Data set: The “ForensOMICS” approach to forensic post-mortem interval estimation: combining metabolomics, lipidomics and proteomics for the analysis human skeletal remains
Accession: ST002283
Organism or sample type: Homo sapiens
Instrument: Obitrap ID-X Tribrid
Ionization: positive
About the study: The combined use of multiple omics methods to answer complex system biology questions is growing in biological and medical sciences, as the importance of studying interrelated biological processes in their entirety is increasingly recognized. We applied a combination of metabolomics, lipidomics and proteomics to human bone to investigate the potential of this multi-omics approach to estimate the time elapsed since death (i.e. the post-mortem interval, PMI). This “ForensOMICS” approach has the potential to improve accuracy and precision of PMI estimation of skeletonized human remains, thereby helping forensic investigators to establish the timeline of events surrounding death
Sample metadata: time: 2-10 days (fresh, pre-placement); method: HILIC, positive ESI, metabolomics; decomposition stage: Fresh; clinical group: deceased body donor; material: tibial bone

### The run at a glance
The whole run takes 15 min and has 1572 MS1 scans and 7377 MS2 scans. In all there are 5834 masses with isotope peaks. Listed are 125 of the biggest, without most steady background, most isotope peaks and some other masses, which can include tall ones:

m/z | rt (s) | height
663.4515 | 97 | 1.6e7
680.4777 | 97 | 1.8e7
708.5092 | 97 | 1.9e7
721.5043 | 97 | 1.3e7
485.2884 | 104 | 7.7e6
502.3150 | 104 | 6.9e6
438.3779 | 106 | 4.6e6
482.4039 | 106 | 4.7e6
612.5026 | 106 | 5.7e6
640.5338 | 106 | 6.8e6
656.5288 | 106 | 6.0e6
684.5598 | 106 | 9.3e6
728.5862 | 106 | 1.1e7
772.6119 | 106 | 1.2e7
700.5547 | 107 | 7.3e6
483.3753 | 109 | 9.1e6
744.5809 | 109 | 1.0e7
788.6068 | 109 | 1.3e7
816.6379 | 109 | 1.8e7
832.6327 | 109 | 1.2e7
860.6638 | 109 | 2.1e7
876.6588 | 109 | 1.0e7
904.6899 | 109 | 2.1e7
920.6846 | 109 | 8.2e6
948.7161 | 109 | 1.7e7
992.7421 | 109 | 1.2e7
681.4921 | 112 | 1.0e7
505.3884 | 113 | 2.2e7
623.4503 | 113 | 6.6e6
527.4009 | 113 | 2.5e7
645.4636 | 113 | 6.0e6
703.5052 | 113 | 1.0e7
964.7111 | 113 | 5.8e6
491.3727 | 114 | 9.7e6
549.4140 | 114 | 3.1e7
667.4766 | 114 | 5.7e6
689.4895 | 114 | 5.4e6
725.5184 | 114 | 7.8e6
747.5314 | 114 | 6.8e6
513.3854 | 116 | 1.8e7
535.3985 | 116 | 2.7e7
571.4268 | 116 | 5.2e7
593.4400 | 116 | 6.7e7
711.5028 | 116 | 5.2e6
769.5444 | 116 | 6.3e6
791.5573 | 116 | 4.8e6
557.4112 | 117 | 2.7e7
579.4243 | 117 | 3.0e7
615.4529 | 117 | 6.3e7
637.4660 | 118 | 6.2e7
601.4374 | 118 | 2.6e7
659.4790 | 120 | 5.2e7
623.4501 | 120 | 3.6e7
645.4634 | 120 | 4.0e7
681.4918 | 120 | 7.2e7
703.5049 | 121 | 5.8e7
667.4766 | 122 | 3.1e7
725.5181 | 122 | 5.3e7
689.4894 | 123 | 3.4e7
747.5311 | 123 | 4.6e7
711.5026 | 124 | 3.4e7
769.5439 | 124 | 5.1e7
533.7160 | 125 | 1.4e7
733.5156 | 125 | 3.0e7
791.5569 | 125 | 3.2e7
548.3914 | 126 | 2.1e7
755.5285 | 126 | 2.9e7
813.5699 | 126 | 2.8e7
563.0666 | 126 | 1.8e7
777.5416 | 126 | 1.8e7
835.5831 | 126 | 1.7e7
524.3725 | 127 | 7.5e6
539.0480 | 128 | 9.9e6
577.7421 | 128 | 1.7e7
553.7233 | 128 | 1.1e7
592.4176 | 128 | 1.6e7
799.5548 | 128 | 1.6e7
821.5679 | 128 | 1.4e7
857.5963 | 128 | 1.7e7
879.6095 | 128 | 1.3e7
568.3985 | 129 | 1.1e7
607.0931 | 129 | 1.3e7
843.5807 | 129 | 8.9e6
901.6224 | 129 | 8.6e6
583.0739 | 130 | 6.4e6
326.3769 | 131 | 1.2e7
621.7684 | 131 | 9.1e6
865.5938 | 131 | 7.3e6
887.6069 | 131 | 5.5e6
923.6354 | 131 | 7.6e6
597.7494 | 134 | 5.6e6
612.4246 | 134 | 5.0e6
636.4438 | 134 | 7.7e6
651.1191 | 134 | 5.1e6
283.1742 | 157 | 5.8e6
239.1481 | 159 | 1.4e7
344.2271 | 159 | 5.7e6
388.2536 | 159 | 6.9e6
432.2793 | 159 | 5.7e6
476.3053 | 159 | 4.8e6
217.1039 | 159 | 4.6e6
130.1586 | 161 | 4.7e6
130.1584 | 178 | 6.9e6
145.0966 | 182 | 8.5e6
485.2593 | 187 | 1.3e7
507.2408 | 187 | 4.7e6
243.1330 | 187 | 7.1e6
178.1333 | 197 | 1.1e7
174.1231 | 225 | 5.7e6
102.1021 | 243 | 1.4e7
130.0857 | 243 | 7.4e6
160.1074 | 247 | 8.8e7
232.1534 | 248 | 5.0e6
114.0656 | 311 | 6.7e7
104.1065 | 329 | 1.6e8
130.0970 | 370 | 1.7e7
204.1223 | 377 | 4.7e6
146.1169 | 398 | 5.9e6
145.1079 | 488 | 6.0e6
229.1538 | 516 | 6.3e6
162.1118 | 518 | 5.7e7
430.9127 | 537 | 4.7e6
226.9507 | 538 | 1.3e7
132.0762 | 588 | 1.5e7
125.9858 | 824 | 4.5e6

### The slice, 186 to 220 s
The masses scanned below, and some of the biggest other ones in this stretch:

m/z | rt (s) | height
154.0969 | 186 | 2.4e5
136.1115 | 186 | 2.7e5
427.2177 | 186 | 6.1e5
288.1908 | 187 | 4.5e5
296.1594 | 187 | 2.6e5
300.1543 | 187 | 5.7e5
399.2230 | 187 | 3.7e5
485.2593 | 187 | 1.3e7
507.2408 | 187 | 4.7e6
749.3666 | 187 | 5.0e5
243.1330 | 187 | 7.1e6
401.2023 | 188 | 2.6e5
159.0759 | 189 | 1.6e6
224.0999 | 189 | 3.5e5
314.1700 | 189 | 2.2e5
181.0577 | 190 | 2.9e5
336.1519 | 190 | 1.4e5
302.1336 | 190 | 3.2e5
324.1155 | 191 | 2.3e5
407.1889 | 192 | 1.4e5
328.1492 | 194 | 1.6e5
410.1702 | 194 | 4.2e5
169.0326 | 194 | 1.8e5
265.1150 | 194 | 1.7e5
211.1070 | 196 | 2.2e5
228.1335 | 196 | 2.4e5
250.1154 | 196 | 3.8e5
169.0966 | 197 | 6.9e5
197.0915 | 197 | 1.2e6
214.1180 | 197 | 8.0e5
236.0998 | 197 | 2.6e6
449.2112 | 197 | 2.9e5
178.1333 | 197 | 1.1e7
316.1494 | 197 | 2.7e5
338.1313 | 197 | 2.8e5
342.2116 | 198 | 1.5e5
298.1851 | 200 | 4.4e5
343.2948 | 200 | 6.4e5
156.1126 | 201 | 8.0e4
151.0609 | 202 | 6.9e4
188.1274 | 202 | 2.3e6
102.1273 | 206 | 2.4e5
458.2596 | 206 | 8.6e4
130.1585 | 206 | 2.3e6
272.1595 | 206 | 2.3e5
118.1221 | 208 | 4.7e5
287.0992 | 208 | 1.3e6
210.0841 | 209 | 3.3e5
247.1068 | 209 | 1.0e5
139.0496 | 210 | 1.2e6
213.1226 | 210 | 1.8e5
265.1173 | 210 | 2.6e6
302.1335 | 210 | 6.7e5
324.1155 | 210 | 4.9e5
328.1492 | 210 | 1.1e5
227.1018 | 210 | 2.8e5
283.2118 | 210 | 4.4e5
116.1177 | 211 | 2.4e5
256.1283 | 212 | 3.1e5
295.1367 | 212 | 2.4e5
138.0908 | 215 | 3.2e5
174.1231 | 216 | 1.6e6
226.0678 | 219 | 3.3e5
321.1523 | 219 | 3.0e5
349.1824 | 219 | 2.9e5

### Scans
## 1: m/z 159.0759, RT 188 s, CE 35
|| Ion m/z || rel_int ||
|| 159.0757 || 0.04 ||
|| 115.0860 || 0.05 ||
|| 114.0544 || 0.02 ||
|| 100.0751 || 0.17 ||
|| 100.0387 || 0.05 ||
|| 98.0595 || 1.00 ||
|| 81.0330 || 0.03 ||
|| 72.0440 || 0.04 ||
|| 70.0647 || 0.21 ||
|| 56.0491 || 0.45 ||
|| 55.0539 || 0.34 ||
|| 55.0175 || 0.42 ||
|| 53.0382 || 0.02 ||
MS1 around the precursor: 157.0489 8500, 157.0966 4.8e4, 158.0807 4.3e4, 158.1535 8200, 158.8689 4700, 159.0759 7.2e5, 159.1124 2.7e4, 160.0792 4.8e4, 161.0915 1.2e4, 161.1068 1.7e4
The ion is C6H11N2O3+.
Possible structures for C6H10N2O3 [M+H]+ (probability): (5-oxopyrrolidin-2-yl)methylcarbamic acid, O=C(O)NCC1CCC(=O)N1 8%; 3-(2-oxo-1,3-oxazolidin-5-yl)propanamide, NC(=O)CCC1CNC(=O)O1 5%; (6-oxopiperidin-3-yl)carbamic acid, O=C(O)NC1CCC(=O)NC1 3%; not listed 84%
Assigned peaks: m/z 55.0175 C3H3O+ (C3H8N2O2 lost); m/z 55.0539 C4H7+ (C2H4N2O3 lost); m/z 56.0491 C3H6N+ (C3H5NO3 lost); m/z 70.0647 C4H8N+ (C2H3NO3 lost); m/z 98.0595 C5H8NO+ (CH3NO2 lost); m/z 100.0387 C4H6NO2+ (C2H5NO lost); m/z 100.0751 C5H10NO+ (CHNO2 lost); m/z 115.0860 C5H11N2O+ (CO2 lost); m/z 159.0757 precursor

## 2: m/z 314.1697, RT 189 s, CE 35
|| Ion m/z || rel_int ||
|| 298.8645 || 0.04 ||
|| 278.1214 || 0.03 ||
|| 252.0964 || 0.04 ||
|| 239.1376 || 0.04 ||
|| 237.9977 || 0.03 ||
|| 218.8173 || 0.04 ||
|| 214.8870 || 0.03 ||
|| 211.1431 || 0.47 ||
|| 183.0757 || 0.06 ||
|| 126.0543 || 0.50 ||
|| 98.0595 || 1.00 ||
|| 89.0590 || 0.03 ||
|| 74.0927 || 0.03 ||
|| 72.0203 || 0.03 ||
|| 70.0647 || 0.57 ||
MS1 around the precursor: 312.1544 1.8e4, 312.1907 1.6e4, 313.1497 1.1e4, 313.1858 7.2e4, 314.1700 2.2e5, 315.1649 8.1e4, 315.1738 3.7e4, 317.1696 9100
Likely formula C14H23N3O5 ([M+H]+, ion C14H24N3O5+).
Possible structures for C14H23N3O5 [M+H]+ (probability): CC(C)CC(NC(=O)C1CCCN1C=O)C(=O)NCC(=O)O (in silico) 8%; CCC(C)C(NC(=O)C1CCCN1C=O)C(=O)NCC(=O)O (in silico) 8%; not listed 84%
Assigned peaks: m/z 70.0647 C4H8N+; m/z 98.0595 C5H8NO+; m/z 126.0543 C6H8NO2+ (C8H16N2O3 lost); m/z 183.0757 C8H11N2O3+ (C6H13NO2 lost); m/z 211.1431 C11H19N2O2+ (C3H5NO3 lost); m/z 239.1376 C12H19N2O3+ (C2H5NO2 lost)

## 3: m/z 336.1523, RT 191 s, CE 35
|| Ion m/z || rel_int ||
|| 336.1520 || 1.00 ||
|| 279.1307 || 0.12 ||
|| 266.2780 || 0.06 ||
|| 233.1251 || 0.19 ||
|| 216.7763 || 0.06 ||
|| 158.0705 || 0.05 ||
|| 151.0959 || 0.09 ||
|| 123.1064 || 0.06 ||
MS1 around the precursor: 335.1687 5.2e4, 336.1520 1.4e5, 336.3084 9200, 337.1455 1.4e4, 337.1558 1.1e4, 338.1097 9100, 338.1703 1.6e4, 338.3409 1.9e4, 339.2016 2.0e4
Comes out with scan 2, and the two masses fit one molecule, C14H23N3O5, as [M+H]+ there and [M+Na]+ here. The ion is then C14H23N3NaO5+.
Assigned peaks: m/z 151.0959 C6H15O4+ (C8H8N3NaO lost); m/z 158.0705 C9H8N3+; m/z 233.1251 C11H18N2NaO2+ (C3H5NO3 lost); m/z 279.1307 C12H20N2NaO4+ (C2H3NO lost); m/z 336.1520 precursor

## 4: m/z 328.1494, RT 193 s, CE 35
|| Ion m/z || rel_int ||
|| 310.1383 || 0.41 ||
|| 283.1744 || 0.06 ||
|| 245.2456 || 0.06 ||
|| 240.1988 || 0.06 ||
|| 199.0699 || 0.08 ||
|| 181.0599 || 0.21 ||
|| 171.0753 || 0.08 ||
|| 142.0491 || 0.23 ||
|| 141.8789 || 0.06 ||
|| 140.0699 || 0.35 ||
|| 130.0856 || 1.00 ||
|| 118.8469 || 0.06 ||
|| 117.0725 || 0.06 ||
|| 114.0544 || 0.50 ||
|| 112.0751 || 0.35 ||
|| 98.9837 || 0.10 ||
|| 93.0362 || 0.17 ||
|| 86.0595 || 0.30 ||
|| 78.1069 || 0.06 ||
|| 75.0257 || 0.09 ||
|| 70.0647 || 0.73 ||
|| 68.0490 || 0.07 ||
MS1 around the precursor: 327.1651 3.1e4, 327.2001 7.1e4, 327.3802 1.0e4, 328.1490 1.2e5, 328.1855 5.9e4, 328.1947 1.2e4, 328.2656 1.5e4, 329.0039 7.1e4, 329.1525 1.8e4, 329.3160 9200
Likely formula C14H21N3O6 ([M+H]+, ion C14H22N3O6+). Likely class: Carboxylic acids and derivatives.
Possible structures for C14H21N3O6 [M+H]+ (probability): COC(=O)C1CCCN1C(=O)CNC(=O)C1CC(O)CN1C=O (in silico) 11%; not listed 89%
Assigned peaks: m/z 68.0490 C4H6N+; m/z 70.0647 C4H8N+; m/z 86.0595 C4H8NO+; m/z 112.0751 C6H10NO+; m/z 114.0544 C5H8NO2+; m/z 130.0856 C6H12NO2+ (C8H10N2O4 lost); m/z 140.0699 C7H10NO2+ (C7H12N2O4 lost); m/z 142.0491 C6H8NO3+ (C8H14N2O3 lost); m/z 171.0753 C7H11N2O3+ (C7H11NO3 lost); m/z 181.0599 C8H9N2O3+ (C6H13NO3 lost); m/z 199.0699 C8H11N2O4+ (C6H11NO2 lost); m/z 310.1383 C14H20N3O5+ (H2O lost)

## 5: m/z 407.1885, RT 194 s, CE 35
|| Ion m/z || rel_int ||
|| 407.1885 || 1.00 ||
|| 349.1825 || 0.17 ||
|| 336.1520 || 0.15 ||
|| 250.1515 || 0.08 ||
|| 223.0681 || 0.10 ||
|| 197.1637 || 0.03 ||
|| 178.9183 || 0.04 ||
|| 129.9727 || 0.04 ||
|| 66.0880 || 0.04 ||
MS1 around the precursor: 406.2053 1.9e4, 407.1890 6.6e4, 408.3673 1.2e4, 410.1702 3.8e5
Likely formula C17H28N4O6 ([M+Na]+, ion C17H28N4NaO6+).
Assigned peaks: m/z 197.1637 C11H21N2O+; m/z 223.0681 C8H12N2NaO4+ (C9H16N2O2 lost); m/z 250.1515 C11H21N3NaO2+ (C6H7NO4 lost); m/z 336.1520 C14H23N3NaO5+ (C3H5NO lost); m/z 349.1825 C15H26N4NaO4+ (C2H2O2 lost); m/z 407.1885 precursor

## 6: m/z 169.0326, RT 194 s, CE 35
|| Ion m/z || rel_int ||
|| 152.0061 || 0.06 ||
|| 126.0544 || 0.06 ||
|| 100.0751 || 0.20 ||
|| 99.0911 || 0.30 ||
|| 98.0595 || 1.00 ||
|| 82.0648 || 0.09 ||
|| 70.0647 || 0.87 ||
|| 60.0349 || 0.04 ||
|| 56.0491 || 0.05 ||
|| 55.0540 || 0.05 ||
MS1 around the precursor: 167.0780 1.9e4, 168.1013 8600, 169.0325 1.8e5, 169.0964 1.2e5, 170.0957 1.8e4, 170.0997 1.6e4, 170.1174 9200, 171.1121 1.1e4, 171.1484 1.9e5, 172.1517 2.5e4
No formula scored well. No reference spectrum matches.

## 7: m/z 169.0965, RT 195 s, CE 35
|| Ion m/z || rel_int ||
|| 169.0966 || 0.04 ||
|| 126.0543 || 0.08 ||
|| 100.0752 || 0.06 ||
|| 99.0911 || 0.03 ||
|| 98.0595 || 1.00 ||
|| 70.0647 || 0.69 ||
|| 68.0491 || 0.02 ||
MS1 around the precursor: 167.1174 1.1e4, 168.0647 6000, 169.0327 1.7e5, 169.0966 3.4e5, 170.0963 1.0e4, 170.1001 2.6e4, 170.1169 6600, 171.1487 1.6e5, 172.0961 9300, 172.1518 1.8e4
The ion is C8H13N2O2+.
Assigned peaks: m/z 70.0647 C4H8N+ (C4H5NO2 lost); m/z 98.0595 C5H8NO+ (C3H5NO lost); m/z 100.0752 C5H10NO+ (C3H3NO lost); m/z 126.0543 C6H8NO2+ (C2H5N lost); m/z 169.0966 precursor

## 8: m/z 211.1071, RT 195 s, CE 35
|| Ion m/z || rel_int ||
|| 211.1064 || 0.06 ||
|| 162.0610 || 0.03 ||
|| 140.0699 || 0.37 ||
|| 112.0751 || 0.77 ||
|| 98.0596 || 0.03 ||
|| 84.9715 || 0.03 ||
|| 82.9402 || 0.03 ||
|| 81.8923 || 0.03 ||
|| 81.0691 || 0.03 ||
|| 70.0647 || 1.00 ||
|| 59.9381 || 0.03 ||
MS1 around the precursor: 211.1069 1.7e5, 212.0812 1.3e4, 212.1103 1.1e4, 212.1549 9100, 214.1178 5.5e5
The ion is C10H15N2O3+. Likely class: Carboxylic acids and derivatives.
Possible structures for C10H16N2O4 [M+H-H2O]+ (probability): CC(=O)N1CCCC1C(=O)NC(C)C(=O)O (in silico) 15%; not listed 85%
Assigned peaks: m/z 70.0647 C4H8N+ (C6H7NO3 lost); m/z 112.0751 C6H10NO+ (C4H5NO2 lost); m/z 140.0699 C7H10NO2+ (C3H5NO lost); m/z 211.1064 precursor

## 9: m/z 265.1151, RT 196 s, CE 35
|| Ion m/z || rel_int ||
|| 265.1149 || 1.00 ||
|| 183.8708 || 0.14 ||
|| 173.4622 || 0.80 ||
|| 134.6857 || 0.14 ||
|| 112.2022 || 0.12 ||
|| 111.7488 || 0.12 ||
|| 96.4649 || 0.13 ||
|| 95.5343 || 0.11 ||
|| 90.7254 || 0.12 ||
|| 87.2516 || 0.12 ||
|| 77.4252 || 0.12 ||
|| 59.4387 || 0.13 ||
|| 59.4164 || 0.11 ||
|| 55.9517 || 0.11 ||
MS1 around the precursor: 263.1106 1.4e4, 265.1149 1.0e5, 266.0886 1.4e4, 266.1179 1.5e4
The ion is C11H18N2NaO4+. Another ion of the same compound would help confirm this. Some main peaks are unassigned, so the spectrum may be mixed.

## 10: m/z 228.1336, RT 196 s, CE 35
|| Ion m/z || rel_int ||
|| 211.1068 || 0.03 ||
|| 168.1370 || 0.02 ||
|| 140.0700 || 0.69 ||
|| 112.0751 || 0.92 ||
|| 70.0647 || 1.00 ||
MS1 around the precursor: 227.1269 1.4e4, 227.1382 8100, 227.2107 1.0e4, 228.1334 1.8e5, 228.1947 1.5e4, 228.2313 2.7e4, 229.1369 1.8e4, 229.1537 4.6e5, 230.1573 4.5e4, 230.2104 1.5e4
Likely formula C10H17N3O3 ([M+H]+, ion C10H18N3O3+). Likely class: Carboxylic acids and derivatives.
Possible structures for C10H17N3O3 [M+H]+ (probability): CC(=O)N1CCCC1C(=O)NC(C)C(N)=O (in silico) 16%; not listed 84%
Assigned peaks: m/z 70.0647 C4H8N+ (C6H10N2O3 lost); m/z 112.0751 C6H10NO+ (C4H8N2O2 lost); m/z 140.0700 C7H10NO2+ (C3H8N2O lost)

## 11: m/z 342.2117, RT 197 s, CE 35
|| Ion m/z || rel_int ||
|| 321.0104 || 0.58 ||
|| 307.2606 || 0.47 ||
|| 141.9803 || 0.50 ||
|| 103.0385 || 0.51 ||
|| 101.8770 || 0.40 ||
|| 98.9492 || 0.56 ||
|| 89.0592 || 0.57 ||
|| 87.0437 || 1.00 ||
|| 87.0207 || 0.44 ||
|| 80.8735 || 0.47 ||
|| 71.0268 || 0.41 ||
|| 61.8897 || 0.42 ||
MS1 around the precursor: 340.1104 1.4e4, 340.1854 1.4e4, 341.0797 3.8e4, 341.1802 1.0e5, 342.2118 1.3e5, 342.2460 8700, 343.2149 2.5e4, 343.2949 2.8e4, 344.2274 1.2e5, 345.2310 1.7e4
Best ion formula, uncertain: C14H32NO8+. A better scan would help confirm this. Some main peaks are unassigned, so the spectrum may be mixed.

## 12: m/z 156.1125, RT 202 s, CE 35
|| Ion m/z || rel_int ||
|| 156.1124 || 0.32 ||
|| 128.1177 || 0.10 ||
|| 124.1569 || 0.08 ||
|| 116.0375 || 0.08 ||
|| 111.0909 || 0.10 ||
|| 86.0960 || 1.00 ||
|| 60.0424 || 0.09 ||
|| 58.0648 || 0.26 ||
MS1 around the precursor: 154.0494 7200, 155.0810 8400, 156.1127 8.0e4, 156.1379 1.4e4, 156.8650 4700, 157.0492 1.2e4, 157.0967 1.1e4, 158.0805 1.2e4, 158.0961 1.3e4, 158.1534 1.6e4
Likely formula C7H13N3O ([M+H]+, ion C7H14N3O+).
Possible structures for C7H13N3O [M+H]+ (probability): 2-amino-4-butan-2-yl-1,4-dihydroimidazol-5-one, CCC(C)C1N=C(N)NC1=O 12%; not listed 88%
Assigned peaks: m/z 58.0648 C3H8N+ (C4H6N2O lost); m/z 86.0960 C5H12N+ (C2H2N2O lost); m/z 111.0909 C6H11N2+ (CH3NO lost); m/z 128.1177 C6H14N3+ (CO lost); m/z 156.1124 precursor

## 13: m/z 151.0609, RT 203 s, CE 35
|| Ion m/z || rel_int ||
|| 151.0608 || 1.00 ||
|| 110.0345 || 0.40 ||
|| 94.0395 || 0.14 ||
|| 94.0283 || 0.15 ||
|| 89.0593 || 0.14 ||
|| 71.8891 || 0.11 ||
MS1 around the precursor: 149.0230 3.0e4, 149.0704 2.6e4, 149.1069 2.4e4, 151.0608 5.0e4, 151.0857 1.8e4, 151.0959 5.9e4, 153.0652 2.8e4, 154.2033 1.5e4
The ion is C6H7N4O+.
Assigned peaks: m/z 94.0283 C5H4NO+ (CH3N3 lost); m/z 94.0395 C4H4N3+ (C2H3NO lost); m/z 110.0345 C4H4N3O+ (C2H3N lost); m/z 151.0608 precursor

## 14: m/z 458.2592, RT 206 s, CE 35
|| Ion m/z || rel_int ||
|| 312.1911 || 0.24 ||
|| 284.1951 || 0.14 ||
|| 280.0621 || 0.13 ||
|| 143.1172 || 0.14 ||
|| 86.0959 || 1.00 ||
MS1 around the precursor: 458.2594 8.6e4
No formula scored well. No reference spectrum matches.

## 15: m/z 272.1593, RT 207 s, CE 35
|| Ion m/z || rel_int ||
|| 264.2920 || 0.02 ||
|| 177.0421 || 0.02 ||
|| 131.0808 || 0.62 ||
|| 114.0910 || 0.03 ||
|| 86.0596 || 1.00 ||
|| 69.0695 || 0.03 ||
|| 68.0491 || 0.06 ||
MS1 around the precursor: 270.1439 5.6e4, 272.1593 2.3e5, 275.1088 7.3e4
Likely formula C12H21N3O4 ([M+H]+, ion C12H22N3O4+). Likely class: Carboxylic acids and derivatives.
Assigned peaks: m/z 68.0491 C4H6N+; m/z 86.0596 C4H8NO+ (C8H14N2O3 lost); m/z 131.0808 C5H11N2O2+ (C7H11NO2 lost)

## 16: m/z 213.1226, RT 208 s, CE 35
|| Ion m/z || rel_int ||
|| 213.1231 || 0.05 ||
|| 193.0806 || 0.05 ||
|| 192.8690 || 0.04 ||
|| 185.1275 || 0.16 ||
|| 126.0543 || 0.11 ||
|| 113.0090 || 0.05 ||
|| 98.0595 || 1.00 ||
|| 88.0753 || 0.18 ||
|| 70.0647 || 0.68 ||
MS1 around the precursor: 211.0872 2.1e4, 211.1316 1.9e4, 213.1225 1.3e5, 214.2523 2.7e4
Likely formula C10H16N2O3 ([M+H]+, ion C10H17N2O3+). Likely class: Carboxylic acids and derivatives.
Possible structures for C10H16N2O3 [M+H]+ (probability): 2-(morpholine-4-carbonyl)pyrrolidine-1-carbaldehyde, O=CN1CCCC1C(=O)N1CCOCC1 31%; not listed 69%
Assigned peaks: m/z 70.0647 C4H8N+ (C6H9NO3 lost); m/z 88.0753 C4H10NO+ (C6H7NO2 lost); m/z 98.0595 C5H8NO+ (C5H9NO2 lost); m/z 126.0543 C6H8NO2+ (C4H9NO lost); m/z 185.1275 C9H17N2O2+ (CO lost); m/z 213.1231 precursor

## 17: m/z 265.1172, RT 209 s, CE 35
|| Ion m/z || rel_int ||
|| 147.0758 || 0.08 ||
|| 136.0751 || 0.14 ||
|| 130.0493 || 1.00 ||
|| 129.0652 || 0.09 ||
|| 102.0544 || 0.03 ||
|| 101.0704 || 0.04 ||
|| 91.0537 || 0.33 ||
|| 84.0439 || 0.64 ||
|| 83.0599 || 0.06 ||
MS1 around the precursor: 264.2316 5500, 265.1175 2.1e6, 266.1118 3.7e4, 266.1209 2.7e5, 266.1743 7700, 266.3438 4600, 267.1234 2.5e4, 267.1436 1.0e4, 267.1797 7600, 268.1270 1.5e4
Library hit: Phenylacetylglutamine; C13H16N2O4; [M+H]+; N=C(O)CCC(N=C(O)Cc1ccccc1)C(=O)O. Compound class: Carboxylic acids and derivatives.
Assigned peaks: m/z 83.0599 C4H7N2+ (C9H10O4 lost); m/z 84.0439 C4H6NO+ (C9H11NO3 lost); m/z 91.0537 C7H7+ benzyl/tropylium; m/z 101.0704 C4H9N2O+ (C9H8O3 lost); m/z 102.0544 C4H8NO2+ (C9H9NO2 lost); m/z 129.0652 C5H9N2O2+ (C8H8O2 lost); m/z 130.0493 C5H8NO3+ from *C(CCC(=N)O)C(=O)O; m/z 136.0751 C8H10NO+ from *N=C(O)Cc1ccccc1; m/z 147.0758 C5H11N2O3+ (C8H6O lost)

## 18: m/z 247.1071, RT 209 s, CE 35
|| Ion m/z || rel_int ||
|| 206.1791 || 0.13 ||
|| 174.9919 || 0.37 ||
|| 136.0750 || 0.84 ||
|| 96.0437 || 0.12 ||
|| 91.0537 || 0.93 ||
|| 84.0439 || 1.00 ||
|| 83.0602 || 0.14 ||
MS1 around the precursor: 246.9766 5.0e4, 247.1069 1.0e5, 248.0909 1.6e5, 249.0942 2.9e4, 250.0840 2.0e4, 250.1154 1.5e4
Tentatively Antineoplaston A10, O=C1CCC(NC(=O)Cc2ccccc2)C(=O)N1 (C13H14N2O3, [M+H]+). Likely class: Carboxylic acids and derivatives.
Possible structures (probability): Antineoplaston A10, O=C1CCC(NC(=O)Cc2ccccc2)C(=O)N1 as [M+H]+ 64%; Phenylacetylglutamine, NC(=O)CCC(NC(=O)Cc1ccccc1)C(=O)O as [M+H-H2O]+ 26%; O=C1CCC(NC(=O)C2=CCC=CC=C2)C(=O)N1 as [M+H]+ 4%; not listed 6%
Assigned peaks: m/z 83.0602 C4H7N2+ (C9H8O3 lost); m/z 84.0439 C4H6NO+ (C9H9NO2 lost); m/z 91.0537 C7H7+ (C6H8N2O3 lost); m/z 96.0437 C5H6NO+ (C8H9NO2 lost); m/z 136.0750 C8H10NO+ (C5H5NO2 lost)

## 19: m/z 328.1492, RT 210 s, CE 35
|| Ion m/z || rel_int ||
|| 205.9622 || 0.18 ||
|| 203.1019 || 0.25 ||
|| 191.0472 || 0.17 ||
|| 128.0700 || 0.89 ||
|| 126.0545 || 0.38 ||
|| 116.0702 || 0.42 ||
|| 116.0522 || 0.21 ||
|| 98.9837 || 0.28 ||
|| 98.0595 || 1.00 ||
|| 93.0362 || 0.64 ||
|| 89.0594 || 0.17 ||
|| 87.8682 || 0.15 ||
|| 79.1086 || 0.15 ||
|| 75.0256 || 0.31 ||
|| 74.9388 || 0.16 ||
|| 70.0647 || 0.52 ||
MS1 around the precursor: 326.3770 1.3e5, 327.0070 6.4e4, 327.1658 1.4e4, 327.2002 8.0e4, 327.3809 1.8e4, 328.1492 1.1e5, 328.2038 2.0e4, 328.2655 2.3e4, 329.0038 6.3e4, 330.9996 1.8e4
No formula scored well. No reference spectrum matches.

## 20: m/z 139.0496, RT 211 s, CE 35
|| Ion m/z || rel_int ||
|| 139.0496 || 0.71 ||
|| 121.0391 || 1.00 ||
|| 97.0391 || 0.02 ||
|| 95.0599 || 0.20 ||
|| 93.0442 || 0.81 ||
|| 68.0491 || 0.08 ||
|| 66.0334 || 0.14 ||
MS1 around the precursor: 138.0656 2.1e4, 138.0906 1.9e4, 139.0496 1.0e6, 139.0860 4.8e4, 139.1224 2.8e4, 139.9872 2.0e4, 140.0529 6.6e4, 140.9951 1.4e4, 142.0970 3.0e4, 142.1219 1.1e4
[M+H]+, C6H6N2O2, O=C(O)C=Cc1cnc[nH]1, Urocanic acid [level 2]. Belongs to Azoles.
Assigned peaks: m/z 66.0334 C4H4N+ (C2H3NO2 lost); m/z 68.0491 C4H6N+ (C2HNO2 lost); m/z 93.0442 C5H5N2+ (CH2O2 lost); m/z 95.0599 C5H7N2+ (CO2 lost); m/z 97.0391 C4H5N2O+ (C2H2O lost); m/z 121.0391 C6H5N2O+ (H2O lost); m/z 139.0496 precursor

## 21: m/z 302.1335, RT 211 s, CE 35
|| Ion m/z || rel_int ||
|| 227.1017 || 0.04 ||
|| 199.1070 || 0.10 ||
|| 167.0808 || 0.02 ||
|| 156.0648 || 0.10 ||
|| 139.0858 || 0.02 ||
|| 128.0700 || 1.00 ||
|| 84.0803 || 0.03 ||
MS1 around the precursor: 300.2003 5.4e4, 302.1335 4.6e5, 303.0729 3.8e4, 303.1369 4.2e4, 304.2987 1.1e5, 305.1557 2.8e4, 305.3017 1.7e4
Likely formula C12H19N3O6 ([M+H]+, ion C12H20N3O6+).
Possible structures for C12H19N3O6 [M+H]+ (probability): COC(=O)N1CCCC1C(=O)NC(C)C(=O)NCC(=O)O (in silico) 21%; not listed 79%
Assigned peaks: m/z 128.0700 C6H10NO2+ (C6H10N2O4 lost); m/z 156.0648 C7H10NO3+ (C5H10N2O3 lost); m/z 199.1070 C9H15N2O3+ (C3H5NO3 lost); m/z 227.1017 C10H15N2O4+ (C2H5NO2 lost)

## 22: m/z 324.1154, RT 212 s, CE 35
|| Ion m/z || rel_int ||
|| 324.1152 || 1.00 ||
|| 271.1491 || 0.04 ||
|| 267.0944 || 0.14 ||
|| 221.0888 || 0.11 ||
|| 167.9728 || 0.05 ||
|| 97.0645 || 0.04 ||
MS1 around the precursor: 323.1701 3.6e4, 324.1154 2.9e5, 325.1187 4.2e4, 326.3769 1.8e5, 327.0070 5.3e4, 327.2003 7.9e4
Appears at about the same time as scan 21, and the two masses fit one molecule, C12H19N3O6, as [M+H]+ there and [M+Na]+ here. So this ion is probably C12H19N3NaO6+.
Possible structures for C12H19N3O6 [M+Na]+ (probability): Glypromate, NCC(=O)N1CCCC1C(=O)NC(CCC(=O)O)C(=O)O 45%; COC(=O)C(CC(=O)O)NC(=O)C1CCCN1C(=O)CN (in silico) 3%; not listed 52%
Assigned peaks: m/z 97.0645 C6H9O+; m/z 221.0888 C9H14N2NaO3+ (C3H5NO3 lost); m/z 267.0944 C10H16N2NaO5+ (C2H3NO lost); m/z 324.1152 precursor

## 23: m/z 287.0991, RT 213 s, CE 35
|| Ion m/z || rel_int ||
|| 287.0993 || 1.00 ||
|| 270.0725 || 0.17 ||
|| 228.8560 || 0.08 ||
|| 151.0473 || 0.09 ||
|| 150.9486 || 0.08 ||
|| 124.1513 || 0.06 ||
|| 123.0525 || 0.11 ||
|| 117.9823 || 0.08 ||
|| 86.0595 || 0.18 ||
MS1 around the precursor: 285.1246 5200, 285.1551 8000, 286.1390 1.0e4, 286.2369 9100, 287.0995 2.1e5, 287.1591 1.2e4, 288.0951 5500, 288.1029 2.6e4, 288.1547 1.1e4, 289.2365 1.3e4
Elutes with scan 17, and the two masses fit one molecule, C13H16N2O4, as [M+H]+ there and [M+Na]+ here. Tentatively Phenylacetylglutamine, NC(=O)CCC(NC(=O)Cc1ccccc1)C(=O)O (C13H16N2O4, [M+Na]+).
Possible structures for C13H16N2O4 [M+Na]+ (probability): Phenylacetylglutamine, NC(=O)CCC(NC(=O)Cc1ccccc1)C(=O)O 61%; not listed 39%
Assigned peaks: m/z 86.0595 C4H8NO+; m/z 123.0525 C4H8N2NaO+ (C9H8O3 lost); m/z 151.0473 C5H8N2NaO2+ (C8H8O2 lost); m/z 270.0725 C13H13NNaO4+ (NH3 lost); m/z 287.0993 precursor

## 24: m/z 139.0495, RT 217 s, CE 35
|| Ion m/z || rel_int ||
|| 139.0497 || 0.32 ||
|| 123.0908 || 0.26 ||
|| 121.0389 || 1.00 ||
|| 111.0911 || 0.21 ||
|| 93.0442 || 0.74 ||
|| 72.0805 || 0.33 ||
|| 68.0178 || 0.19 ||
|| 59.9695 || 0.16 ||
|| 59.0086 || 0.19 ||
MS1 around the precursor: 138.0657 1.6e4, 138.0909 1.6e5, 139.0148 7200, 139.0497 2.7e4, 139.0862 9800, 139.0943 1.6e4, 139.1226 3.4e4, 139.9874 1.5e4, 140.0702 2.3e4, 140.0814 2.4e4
Tentatively Urocanic acid, O=C(O)C=Cc1cnc[nH]1 (C6H6N2O2, [M+H]+). The spectrum may be mixed.
Possible structures for C6H6N2O2 [M+H]+ (probability): Urocanic acid, O=C(O)C=Cc1cnc[nH]1 61%; 2-aminonicotinic acid, Nc1ncccc1C(=O)O 5%; 4-aminonicotinic acid, Nc1ccncc1C(=O)O 4%; not listed 30%
Assigned peaks: m/z 93.0442 C5H5N2+ (CH2O2 lost); m/z 121.0389 C6H5N2O+ (H2O lost); m/z 139.0497 precursor

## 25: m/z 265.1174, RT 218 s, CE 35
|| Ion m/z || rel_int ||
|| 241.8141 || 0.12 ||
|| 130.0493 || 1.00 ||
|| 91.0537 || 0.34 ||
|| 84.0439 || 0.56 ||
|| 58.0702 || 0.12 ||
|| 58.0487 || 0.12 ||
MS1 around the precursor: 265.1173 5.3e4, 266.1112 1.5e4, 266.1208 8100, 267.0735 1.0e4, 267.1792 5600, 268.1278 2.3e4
Likely Phenylacetylglutamine, NC(=O)CCC(NC(=O)Cc1ccccc1)C(=O)O (C13H16N2O4, [M+H]+). Likely class: Carboxylic acids and derivatives. A better scan would help confirm this.
Possible structures for C13H16N2O4 [M+H]+ (probability): Phenylacetylglutamine, NC(=O)CCC(NC(=O)Cc1ccccc1)C(=O)O 89%; not listed 11%
Assigned peaks: m/z 84.0439 C4H6NO+ (C9H11NO3 lost); m/z 91.0537 C7H7+ benzyl/tropylium; m/z 130.0493 C5H8NO3+ from *C(CCC(N)=O)C(=O)O

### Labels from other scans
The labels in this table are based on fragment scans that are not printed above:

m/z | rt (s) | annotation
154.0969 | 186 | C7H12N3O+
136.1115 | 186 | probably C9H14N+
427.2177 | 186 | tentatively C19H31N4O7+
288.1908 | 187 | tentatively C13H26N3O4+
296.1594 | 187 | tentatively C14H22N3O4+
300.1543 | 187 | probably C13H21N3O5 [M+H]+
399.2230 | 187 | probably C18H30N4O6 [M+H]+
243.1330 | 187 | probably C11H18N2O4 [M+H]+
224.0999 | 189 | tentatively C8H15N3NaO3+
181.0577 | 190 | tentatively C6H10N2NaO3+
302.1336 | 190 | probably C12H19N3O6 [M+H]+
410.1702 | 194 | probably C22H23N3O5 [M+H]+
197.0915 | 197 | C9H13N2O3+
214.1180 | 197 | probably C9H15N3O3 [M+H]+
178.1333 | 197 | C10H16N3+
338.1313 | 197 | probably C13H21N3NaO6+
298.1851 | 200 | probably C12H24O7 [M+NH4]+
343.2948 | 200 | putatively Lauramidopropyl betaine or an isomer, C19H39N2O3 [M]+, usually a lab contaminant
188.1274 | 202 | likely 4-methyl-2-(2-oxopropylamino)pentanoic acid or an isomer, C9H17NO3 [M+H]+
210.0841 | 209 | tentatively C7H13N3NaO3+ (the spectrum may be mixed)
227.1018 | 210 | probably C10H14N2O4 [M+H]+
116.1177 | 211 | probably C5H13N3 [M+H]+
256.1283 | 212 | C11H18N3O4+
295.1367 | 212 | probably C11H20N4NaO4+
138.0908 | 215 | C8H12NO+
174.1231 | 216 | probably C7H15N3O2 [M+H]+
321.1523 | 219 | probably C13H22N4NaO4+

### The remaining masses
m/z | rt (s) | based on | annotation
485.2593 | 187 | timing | probably [2M+H]+ of the molecule that gives 243.1330 (C11H18N2O4)
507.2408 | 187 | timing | probably [2M+Na]+ of the molecule that gives 243.1330 (C11H18N2O4)
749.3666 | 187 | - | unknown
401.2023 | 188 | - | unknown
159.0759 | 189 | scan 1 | C6H11N2O3+
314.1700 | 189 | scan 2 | probably C14H23N3O5 [M+H]+
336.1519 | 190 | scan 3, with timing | probably [M+Na]+ of the molecule that gives 314.1700 (C14H23N3O5)
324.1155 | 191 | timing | probably [M+Na]+ of the molecule that gives 302.1336 (C12H19N3O6)
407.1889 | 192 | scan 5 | probably C17H28N4O6 [M+Na]+
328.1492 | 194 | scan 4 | probably C14H21N3O6 [M+H]+
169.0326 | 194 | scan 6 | unknown
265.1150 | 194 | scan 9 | probably C11H18N2NaO4+ (the spectrum may be mixed)
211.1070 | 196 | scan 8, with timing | probably [M+H-NH3]+ of the molecule that gives 228.1335 (C10H17N3O3)
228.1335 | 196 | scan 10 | probably C10H17N3O3 [M+H]+
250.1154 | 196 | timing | probably [M+Na]+ of the molecule that gives 228.1335 (C10H17N3O3)
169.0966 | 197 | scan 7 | C8H13N2O2+
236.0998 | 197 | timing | probably [M+Na]+ of the molecule that gives 214.1180 (C9H15N3O3)
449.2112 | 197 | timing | probably [2M+Na]+ of the molecule that gives 214.1180 (C9H15N3O3)
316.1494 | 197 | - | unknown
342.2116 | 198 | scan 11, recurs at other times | tentatively C14H32NO8+ (the spectrum may be mixed) (perhaps background, or a peak's tail)
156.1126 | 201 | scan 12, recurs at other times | probably C7H13N3O [M+H]+ (perhaps background, or a peak's tail)
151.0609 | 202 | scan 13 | C6H7N4O+
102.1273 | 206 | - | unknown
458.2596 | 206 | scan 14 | unknown
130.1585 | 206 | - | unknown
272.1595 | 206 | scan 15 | probably C12H21N3O4 [M+H]+
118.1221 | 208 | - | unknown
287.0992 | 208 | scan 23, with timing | probably [M+Na]+ of the molecule that gives 265.1173 (putatively Phenylacetylglutamine)
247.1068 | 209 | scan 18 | tentatively Antineoplaston A10, C13H14N2O3 [M+H]+
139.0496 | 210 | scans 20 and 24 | putatively Urocanic acid, C6H6N2O2 [M+H]+
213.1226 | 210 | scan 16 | probably C10H16N2O3 [M+H]+
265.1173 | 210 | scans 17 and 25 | putatively Phenylacetylglutamine, C13H16N2O4 [M+H]+
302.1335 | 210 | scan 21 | probably C12H19N3O6 [M+H]+
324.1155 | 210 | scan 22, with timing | probably [M+Na]+ of the molecule that gives 302.1335 (C12H19N3O6)
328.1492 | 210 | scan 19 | unknown
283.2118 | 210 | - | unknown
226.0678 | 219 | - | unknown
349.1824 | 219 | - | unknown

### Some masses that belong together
- At 187 s, 3 masses probably come from one molecule, C11H18N2O4: 243.1330 [M+H]+, 485.2593 [2M+H]+ and 507.2408 [2M+Na]+.
- At 189 s, 2 masses probably come from one molecule, C14H23N3O5: 314.1700 [M+H]+ and 336.1519 [M+Na]+.
- At 190 s, 2 masses probably come from one molecule, C12H19N3O6: 302.1336 [M+H]+ and 324.1155 [M+Na]+.
- At 196 s, 3 masses probably come from one molecule, C10H17N3O3: 228.1335 [M+H]+, 250.1154 [M+Na]+ and 211.1070 [M+H-NH3]+.
- At 197 s, 3 masses probably come from one molecule, C9H15N3O3: 214.1180 [M+H]+, 236.0998 [M+Na]+ and 449.2112 [2M+Na]+.
- At 210 s, 2 masses probably come from one molecule, putatively Phenylacetylglutamine (C13H16N2O4): 265.1173 [M+H]+ and 287.0992 [M+Na]+.
- At 210 s, 2 masses probably come from one molecule, C12H19N3O6: 302.1335 [M+H]+ and 324.1155 [M+Na]+.